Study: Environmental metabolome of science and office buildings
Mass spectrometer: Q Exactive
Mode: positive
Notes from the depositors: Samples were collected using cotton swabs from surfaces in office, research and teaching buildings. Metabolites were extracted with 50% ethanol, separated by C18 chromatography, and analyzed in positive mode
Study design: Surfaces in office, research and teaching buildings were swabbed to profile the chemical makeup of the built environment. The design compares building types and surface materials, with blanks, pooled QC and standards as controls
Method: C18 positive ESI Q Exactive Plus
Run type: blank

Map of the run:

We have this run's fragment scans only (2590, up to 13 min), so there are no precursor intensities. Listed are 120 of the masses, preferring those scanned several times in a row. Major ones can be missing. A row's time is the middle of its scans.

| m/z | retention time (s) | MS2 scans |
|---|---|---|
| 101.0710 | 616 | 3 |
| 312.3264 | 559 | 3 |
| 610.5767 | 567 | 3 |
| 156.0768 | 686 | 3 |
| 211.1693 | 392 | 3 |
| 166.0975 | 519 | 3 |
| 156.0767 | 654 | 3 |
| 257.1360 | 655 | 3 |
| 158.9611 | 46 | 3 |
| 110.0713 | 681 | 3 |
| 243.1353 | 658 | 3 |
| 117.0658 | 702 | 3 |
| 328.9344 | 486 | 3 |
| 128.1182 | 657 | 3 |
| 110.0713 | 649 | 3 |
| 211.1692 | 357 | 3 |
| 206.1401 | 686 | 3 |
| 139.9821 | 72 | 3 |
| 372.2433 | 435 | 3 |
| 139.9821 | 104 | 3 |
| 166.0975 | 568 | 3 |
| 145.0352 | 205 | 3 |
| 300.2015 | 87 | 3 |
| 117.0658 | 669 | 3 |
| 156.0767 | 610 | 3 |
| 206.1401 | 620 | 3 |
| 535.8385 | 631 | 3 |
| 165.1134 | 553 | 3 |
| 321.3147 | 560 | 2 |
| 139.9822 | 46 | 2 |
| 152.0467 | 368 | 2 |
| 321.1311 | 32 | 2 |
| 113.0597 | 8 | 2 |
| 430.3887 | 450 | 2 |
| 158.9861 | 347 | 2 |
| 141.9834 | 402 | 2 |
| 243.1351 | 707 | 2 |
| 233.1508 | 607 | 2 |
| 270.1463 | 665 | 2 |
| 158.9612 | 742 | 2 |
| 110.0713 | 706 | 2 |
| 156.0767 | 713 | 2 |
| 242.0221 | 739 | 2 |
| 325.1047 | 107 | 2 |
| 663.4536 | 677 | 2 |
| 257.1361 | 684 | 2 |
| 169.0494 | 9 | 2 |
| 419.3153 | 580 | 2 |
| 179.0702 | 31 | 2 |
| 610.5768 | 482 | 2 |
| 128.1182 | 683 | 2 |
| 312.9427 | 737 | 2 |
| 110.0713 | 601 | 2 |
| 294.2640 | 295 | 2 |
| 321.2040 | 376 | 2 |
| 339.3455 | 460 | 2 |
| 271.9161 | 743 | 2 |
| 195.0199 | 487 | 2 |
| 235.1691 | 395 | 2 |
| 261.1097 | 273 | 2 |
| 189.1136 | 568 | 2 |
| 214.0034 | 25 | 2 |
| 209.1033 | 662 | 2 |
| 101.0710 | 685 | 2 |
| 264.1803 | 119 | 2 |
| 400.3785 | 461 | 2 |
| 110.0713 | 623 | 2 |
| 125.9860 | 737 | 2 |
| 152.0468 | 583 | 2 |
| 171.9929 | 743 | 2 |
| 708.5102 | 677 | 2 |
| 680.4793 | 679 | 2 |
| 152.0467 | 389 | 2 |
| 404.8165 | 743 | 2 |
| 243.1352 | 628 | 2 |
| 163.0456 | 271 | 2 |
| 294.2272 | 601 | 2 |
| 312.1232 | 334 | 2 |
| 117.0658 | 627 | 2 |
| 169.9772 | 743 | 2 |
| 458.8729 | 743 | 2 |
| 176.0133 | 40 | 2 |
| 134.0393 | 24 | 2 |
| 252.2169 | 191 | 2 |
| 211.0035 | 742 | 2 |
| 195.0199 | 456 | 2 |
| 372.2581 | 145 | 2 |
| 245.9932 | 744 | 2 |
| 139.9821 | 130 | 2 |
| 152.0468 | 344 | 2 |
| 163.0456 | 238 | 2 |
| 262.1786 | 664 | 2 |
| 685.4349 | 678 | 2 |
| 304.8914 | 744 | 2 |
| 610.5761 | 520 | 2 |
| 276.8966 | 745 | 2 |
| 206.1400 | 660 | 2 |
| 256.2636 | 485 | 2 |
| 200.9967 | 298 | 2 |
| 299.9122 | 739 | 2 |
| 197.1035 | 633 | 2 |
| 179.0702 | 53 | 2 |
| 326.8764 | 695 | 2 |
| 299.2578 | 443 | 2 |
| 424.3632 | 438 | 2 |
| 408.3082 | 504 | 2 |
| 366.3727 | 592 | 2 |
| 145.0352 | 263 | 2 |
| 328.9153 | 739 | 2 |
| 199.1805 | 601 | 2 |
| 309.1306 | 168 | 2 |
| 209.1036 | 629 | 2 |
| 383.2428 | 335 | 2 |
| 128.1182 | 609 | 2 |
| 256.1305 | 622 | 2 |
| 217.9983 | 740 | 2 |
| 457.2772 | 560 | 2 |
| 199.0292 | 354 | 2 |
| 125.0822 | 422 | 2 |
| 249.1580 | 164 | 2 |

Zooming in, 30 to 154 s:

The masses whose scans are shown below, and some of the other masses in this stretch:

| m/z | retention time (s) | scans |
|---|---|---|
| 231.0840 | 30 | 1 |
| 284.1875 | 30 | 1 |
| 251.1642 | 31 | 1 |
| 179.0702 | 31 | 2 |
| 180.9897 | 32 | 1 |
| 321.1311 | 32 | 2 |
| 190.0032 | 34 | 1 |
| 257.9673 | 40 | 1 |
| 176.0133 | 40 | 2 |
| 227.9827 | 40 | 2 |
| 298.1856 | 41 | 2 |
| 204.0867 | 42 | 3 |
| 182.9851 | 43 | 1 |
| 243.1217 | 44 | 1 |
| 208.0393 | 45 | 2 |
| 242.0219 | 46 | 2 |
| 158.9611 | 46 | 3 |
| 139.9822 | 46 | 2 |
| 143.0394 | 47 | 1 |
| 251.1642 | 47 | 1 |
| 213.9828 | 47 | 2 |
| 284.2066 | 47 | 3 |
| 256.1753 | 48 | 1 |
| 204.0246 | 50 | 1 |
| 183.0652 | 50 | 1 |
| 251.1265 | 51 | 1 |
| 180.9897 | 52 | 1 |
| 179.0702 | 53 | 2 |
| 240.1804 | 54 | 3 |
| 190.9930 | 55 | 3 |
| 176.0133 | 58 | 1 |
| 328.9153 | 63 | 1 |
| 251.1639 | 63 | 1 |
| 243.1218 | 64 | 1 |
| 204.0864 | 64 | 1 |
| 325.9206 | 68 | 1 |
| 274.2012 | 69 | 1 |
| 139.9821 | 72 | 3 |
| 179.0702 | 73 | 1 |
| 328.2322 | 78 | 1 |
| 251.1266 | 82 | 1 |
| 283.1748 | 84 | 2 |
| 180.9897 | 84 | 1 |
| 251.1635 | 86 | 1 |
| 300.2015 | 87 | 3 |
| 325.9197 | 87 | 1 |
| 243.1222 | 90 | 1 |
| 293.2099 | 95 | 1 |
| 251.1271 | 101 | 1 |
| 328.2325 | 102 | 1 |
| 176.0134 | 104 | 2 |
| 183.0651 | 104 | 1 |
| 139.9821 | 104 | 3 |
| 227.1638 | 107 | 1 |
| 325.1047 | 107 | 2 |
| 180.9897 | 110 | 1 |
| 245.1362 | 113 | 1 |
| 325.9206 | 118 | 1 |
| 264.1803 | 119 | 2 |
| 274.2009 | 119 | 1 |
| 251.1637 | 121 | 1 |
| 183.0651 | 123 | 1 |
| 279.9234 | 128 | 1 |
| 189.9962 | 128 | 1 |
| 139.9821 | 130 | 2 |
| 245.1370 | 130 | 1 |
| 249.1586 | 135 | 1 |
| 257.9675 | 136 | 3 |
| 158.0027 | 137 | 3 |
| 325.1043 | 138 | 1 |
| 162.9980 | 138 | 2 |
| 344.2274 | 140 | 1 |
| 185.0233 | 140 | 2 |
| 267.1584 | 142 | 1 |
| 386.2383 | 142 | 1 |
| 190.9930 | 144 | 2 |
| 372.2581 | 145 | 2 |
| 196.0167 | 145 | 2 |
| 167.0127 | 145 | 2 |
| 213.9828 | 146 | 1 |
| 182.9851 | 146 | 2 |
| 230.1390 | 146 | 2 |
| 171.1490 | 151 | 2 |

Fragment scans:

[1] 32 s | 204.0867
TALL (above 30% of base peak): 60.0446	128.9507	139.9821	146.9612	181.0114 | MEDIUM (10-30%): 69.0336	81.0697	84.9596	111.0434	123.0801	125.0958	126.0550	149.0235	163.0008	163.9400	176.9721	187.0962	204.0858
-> The ion is C8H14NO5+. This scan alone may not settle the call. Much of the strong signal is not assigned to this ion.

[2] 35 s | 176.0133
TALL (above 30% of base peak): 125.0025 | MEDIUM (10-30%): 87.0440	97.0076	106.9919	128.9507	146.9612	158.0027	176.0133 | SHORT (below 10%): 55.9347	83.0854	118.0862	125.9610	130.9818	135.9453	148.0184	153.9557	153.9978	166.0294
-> Precursor loses H2O to 158.0027.

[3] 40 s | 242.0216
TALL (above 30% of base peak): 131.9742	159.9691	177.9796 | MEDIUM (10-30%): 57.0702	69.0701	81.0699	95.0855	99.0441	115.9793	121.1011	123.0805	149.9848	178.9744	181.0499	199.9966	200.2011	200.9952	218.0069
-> Probably not a sample metabolite as such: iron adduct ion, FeC7H12N3O3+.

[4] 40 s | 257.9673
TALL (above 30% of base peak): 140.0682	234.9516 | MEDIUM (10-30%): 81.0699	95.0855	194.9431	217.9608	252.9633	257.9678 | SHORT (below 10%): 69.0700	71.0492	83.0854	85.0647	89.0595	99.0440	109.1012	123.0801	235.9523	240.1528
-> No annotation.

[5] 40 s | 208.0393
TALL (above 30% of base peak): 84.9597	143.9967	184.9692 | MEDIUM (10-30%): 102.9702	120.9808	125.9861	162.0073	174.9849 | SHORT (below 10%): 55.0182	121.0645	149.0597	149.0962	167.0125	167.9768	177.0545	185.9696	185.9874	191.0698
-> Probably not a sample metabolite as such: calcium adduct ion, CaC7H10N3O2+.

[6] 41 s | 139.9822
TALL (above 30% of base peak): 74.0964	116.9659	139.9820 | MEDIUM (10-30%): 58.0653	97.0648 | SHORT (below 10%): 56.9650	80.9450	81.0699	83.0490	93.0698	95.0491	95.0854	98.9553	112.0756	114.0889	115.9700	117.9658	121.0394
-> Reads as inorganic or metal-containing ion. This scan alone may not settle the call.

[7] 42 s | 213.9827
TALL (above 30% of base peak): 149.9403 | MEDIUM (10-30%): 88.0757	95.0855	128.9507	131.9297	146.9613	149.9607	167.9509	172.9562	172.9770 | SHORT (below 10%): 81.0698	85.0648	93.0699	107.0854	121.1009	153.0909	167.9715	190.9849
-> Reads as inorganic or metal-containing ion.

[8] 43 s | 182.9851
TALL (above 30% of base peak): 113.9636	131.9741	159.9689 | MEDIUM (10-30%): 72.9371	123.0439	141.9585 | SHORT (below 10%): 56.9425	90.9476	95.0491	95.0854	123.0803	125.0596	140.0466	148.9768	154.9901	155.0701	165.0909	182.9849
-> Reads as inorganic or metal-containing ion.

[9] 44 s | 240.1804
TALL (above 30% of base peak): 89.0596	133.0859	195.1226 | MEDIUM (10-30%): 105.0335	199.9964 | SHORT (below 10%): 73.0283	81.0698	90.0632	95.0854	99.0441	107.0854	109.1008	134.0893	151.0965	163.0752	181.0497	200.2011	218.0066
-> Best ion formula, uncertain: C10H26NO5+.
Chance of each structure for C10H22O5 [M+NH4]+: 3,6,9,12-Tetraoxatetradecan-1-ol, CCOCCOCCOCCOCCO: 0.16; not listed: 0.84
Peak assignments: 73.0283: C3H5O2+; 81.0698: C6H9+; 89.0596: C4H9O2+; 95.0854: C7H11+; 99.0441: C5H7O2+; 107.0854: C8H11+; 109.1008: C8H13+; 151.0965: C6H15O4+; 195.1226: C8H19O5+

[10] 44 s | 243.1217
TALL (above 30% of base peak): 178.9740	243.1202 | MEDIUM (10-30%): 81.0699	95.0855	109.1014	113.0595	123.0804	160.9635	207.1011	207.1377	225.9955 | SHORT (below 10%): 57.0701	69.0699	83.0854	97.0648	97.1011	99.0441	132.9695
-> Precursor loses 2 H2O to 207.1011, C6H10O4 to 97.0648, C6H10O5 to 81.0699. Small ions: 123.0804 C8H11O+, 113.0595 C6H9O2+, 109.1014 C8H13+, 99.0441 C5H7O2+, 97.1011 C7H13+, 97.0648 C6H9O+, 95.0855 C7H11+, 83.0854 C6H11+, 81.0699 C6H9+, 69.0699 C5H9+, 57.0701 C4H9+.

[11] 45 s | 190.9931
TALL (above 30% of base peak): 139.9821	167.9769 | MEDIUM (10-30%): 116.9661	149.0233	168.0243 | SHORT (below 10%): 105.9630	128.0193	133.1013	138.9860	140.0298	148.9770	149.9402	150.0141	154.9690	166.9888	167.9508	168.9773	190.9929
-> Reads as inorganic or metal-containing ion.

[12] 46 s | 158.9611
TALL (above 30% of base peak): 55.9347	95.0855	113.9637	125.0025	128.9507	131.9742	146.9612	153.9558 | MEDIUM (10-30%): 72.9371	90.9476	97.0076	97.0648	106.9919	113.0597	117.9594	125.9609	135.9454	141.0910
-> Probably not a sample metabolite as such: iron adduct ion, FeC3H5NO3+.

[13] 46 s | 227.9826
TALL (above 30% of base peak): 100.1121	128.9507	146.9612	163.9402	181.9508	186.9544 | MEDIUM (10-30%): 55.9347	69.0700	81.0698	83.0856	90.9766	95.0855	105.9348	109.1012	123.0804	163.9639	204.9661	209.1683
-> Probably not a sample metabolite as such: iron adduct ion, FeC6H8N2O4+.

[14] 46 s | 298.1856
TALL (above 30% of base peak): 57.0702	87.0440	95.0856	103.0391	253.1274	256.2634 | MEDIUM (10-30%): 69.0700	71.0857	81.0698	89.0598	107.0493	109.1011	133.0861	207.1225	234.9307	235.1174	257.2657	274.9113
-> C12H28NO7+; most likely C12H24O7 as [M+NH4]+. No structure assigned. This scan alone may not settle the call.
Peak assignments: 57.0702: C4H9+; 69.0700: C5H9+; 71.0857: C5H11+; 81.0698: C6H9+; 87.0440: C4H7O2+; 89.0598: C4H9O2+; 95.0856: C7H11+; 103.0391: C4H7O3+; 107.0493: C7H7O+; 109.1011: C8H13+; 133.0861: C6H13O3+; 207.1225: C9H19O5+; 235.1174: C10H19O6+; 253.1274: C10H21O7+

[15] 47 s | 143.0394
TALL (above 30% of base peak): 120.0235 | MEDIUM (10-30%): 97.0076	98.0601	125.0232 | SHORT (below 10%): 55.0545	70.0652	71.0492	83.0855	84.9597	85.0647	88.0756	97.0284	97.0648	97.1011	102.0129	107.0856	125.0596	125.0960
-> Small ions: 98.0601 C5H8NO+, 97.0648 C6H9O+, 71.0492 C4H7O+.

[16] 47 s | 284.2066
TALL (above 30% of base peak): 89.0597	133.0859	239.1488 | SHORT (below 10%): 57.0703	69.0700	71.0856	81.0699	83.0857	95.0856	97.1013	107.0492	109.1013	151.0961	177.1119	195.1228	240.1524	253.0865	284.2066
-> [M+NH4]+ of C12H26O6; best candidate, uncertain: 3,6,9,12,15-Pentaoxaheptadecan-1-ol, CCOCCOCCOCCOCCOCCO. Likely class: Organooxygen compounds.
Chance of each structure for C12H26O6 [M+NH4]+: 3,6,9,12,15-Pentaoxaheptadecan-1-ol, CCOCCOCCOCCOCCOCCO: 0.53; not listed: 0.47
Peak assignments: 81.0699: C6H9+; 89.0597: C4H9O2+; 95.0856: C7H11+; 133.0859: C6H13O3+; 151.0961: C6H15O4+; 195.1228: C8H19O5+; 239.1488: C10H23O6+; 284.2066: C12H30NO6+ (precursor)

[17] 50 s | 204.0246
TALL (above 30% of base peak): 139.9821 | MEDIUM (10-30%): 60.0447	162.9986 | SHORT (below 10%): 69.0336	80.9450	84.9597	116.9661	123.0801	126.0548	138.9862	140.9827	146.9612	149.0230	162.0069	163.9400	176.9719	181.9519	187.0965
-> No confident match or formula.

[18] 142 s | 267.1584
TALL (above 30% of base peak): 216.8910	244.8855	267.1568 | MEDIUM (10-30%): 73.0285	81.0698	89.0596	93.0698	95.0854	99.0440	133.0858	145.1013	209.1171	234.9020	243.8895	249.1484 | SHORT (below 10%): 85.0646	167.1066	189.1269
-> Precursor loses H2O to 249.1484. Small ions: 167.1066 C10H15O2+, 145.1013 C11H13+, 133.0858 C6H13O3+, 99.0440 C5H7O2+, 95.0854 C7H11+, 93.0698 C7H9+, 89.0596 C4H9O2+, 85.0646 C5H9O+, 81.0698 C6H9+, 73.0285 C3H5O2+. Often a marker: 133.0858 (polyethylene glycol unit), 89.0596 (polyethylene glycol unit); isomers are possible.

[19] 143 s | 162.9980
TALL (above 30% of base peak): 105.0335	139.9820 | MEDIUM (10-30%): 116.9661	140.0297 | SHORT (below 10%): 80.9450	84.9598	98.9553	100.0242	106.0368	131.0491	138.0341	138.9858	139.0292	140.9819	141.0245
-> Reads as inorganic or metal-containing ion. This scan alone may not settle the call.

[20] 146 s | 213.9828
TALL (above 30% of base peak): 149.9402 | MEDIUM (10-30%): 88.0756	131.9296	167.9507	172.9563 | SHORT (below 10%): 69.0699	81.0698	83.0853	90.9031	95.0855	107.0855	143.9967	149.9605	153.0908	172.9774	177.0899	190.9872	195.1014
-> Unknown.

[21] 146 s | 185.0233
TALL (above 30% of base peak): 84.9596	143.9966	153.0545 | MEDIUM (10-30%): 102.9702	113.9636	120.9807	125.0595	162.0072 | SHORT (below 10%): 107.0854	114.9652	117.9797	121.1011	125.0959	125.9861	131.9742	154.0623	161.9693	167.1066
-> Unknown.

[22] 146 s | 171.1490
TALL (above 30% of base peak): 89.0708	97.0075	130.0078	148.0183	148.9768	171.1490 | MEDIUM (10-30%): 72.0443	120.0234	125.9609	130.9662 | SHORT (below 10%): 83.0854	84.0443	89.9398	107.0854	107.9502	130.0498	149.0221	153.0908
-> Best ion formula, uncertain: C9H19N2O+. This scan alone may not settle the call. Much of the strong signal is not assigned to this ion.

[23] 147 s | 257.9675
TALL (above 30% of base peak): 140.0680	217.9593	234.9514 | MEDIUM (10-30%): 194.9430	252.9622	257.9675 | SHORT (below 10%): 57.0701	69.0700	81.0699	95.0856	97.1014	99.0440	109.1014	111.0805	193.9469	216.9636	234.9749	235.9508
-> Reads as inorganic or metal-containing ion. This scan alone may not settle the call.

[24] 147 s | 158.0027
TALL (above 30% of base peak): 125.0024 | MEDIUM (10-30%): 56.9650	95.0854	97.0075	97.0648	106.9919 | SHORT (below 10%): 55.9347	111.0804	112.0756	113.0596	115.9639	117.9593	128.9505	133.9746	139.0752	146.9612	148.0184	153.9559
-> Unknown.

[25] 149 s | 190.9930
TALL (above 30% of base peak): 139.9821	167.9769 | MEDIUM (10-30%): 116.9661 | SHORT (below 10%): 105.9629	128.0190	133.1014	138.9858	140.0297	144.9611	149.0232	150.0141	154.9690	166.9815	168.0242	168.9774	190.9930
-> Reads as inorganic or metal-containing ion.

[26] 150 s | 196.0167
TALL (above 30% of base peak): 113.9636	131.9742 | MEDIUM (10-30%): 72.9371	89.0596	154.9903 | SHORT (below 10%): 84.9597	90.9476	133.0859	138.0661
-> Reads as inorganic or metal-containing ion.

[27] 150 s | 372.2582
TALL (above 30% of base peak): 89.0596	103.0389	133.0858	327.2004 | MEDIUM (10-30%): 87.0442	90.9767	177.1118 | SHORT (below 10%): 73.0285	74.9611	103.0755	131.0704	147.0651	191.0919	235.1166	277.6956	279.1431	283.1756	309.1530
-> C16H38NO8+; most likely C16H34O8 as [M+NH4]+. No structure assigned.
Chance of each structure for C16H34O8 [M+NH4]+: CCOCCOCCOCCOCCOCCOCCOCCO: 0.13; not listed: 0.87
Peak assignments: 73.0285: C3H5O2+; 87.0442: C4H7O2+; 89.0596: C4H9O2+; 103.0389: C4H7O3+; 103.0755: C5H11O2+; 131.0704: C6H11O3+; 133.0858: C6H13O3+; 147.0651: C6H11O4+; 177.1118: C8H17O4+; 191.0919: C8H15O5+; 283.1756: C12H27O7+; 327.2004: C14H31O8+

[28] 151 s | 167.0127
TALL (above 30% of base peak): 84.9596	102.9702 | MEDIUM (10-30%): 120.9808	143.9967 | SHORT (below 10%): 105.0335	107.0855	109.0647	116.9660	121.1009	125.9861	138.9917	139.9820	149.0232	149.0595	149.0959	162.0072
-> Reads as inorganic or metal-containing ion.

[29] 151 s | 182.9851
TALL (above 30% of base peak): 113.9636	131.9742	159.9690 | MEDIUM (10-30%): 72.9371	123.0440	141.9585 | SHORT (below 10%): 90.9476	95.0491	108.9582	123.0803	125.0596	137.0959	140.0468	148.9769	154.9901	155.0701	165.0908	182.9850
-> Reads as inorganic or metal-containing ion.

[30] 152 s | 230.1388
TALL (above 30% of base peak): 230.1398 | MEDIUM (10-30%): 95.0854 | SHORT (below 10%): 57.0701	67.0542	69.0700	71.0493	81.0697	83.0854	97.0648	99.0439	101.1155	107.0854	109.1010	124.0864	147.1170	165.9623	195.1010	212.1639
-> Best ion formula, uncertain: C11H20NO4+. This scan alone may not settle the call.
Peak assignments: 57.0701: C4H9+; 67.0542: C5H7+; 69.0700: C5H9+; 71.0493: C4H7O+; 81.0697: C6H9+; 83.0854: C6H11+; 95.0854: C7H11+; 97.0648: C6H9O+; 99.0439: C5H7O2+; 107.0854: C8H11+; 109.1010: C8H13+; 195.1010: C11H15O3+; 230.1398: C11H20NO4+ (precursor)

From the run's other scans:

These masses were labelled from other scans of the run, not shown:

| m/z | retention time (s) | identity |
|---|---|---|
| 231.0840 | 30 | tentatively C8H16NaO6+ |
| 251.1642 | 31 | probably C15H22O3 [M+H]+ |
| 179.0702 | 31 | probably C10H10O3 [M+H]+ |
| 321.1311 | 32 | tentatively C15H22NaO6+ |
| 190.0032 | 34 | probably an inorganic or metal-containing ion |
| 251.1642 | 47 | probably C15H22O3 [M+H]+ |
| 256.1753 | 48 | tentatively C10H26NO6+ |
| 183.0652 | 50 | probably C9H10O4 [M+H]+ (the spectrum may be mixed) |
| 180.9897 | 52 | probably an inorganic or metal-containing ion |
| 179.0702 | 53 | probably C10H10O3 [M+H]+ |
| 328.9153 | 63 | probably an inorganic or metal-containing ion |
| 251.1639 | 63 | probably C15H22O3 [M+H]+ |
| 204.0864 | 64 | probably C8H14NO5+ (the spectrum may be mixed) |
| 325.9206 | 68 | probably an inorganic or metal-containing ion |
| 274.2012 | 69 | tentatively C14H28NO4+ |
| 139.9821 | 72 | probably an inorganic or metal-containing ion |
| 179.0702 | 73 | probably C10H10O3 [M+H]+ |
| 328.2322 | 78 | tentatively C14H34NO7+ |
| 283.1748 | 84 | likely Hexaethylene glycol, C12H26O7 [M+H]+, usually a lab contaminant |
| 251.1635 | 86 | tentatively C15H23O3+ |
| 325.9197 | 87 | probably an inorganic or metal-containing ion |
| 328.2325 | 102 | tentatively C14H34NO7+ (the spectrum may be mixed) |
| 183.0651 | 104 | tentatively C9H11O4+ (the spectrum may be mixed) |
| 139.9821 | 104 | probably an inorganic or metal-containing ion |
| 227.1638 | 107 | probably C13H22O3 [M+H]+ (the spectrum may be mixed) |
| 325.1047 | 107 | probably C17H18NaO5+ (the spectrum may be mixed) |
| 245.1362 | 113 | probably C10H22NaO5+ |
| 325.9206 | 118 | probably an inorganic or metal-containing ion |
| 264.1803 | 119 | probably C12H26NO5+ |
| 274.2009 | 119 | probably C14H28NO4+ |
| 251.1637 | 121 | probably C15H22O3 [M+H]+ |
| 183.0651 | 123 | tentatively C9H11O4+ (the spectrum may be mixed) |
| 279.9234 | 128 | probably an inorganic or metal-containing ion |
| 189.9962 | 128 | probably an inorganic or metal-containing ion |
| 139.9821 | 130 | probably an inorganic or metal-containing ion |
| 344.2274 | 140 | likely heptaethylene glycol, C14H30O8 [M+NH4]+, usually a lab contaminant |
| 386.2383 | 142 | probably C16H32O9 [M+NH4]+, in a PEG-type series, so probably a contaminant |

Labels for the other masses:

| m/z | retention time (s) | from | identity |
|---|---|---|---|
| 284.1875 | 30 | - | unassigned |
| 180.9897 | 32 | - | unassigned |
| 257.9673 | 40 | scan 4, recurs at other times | unassigned (perhaps background, or a peak's tail) |
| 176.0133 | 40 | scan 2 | unassigned |
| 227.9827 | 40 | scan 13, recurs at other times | probably an iron adduct ion (perhaps background, or a peak's tail) |
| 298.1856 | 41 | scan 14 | probably C12H24O7 [M+NH4]+ |
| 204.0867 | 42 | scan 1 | probably C8H14NO5+ (the spectrum may be mixed) |
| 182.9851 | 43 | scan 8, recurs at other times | probably an inorganic or metal-containing ion (perhaps background, or a peak's tail) |
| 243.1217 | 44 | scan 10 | unassigned |
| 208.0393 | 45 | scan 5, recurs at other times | probably a calcium adduct ion (perhaps background, or a peak's tail) |
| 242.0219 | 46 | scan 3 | probably an iron adduct ion |
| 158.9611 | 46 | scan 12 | probably an iron adduct ion |
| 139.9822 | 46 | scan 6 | probably an inorganic or metal-containing ion |
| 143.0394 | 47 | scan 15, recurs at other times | unassigned (perhaps background, or a peak's tail) |
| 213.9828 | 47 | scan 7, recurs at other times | probably an inorganic or metal-containing ion (perhaps background, or a peak's tail) |
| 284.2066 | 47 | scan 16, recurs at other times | tentatively 3,6,9,12,15-Pentaoxaheptadecan-1-ol, C12H26O6 [M+NH4]+, usually a lab contaminant (perhaps background, or a peak's tail) |
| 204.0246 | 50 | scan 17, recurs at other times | unassigned (perhaps background, or a peak's tail) |
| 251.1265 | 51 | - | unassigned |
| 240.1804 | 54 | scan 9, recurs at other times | tentatively C10H26NO5+ (perhaps background, or a peak's tail) |
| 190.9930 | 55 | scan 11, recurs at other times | probably an inorganic or metal-containing ion (perhaps background, or a peak's tail) |
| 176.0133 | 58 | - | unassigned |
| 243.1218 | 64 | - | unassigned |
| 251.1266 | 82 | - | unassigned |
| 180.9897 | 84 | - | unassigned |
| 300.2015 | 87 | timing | probably [M+NH4]+ of the molecule that gives 283.1748 (likely Hexaethylene glycol), usually a lab contaminant |
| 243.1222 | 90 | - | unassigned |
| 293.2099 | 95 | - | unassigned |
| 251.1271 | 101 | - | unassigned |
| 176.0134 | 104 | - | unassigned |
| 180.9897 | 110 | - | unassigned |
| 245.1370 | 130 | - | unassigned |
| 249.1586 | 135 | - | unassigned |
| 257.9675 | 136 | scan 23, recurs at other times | probably an inorganic or metal-containing ion (perhaps background, or a peak's tail) |
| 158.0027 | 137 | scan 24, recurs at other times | unassigned (perhaps background, or a peak's tail) |
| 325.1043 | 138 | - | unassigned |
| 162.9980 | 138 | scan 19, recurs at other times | probably an inorganic or metal-containing ion (perhaps background, or a peak's tail) |
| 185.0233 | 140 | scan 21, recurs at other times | unassigned (perhaps background, or a peak's tail) |
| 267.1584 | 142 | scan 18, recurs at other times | unassigned (perhaps background, or a peak's tail) |
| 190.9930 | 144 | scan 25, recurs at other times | probably an inorganic or metal-containing ion (perhaps background, or a peak's tail) |
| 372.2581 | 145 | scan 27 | probably C16H34O8 [M+NH4]+, in a PEG-type series, so probably a contaminant |
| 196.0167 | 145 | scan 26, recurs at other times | probably an inorganic or metal-containing ion (perhaps background, or a peak's tail) |
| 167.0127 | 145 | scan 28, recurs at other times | probably an inorganic or metal-containing ion (perhaps background, or a peak's tail) |
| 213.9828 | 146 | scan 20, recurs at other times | unassigned (perhaps background, or a peak's tail) |
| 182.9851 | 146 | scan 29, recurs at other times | probably an inorganic or metal-containing ion (perhaps background, or a peak's tail) |
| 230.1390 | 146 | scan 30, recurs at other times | tentatively C11H20NO4+ (perhaps background, or a peak's tail) |
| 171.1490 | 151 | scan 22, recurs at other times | tentatively C9H19N2O+ (the spectrum may be mixed) (perhaps background, or a peak's tail) |

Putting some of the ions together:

- At 84 s, 2 masses probably come from one molecule, likely Hexaethylene glycol (C12H26O7), usually a lab contaminant: 283.1748 [M+H]+ and 300.2015 [M+NH4]+.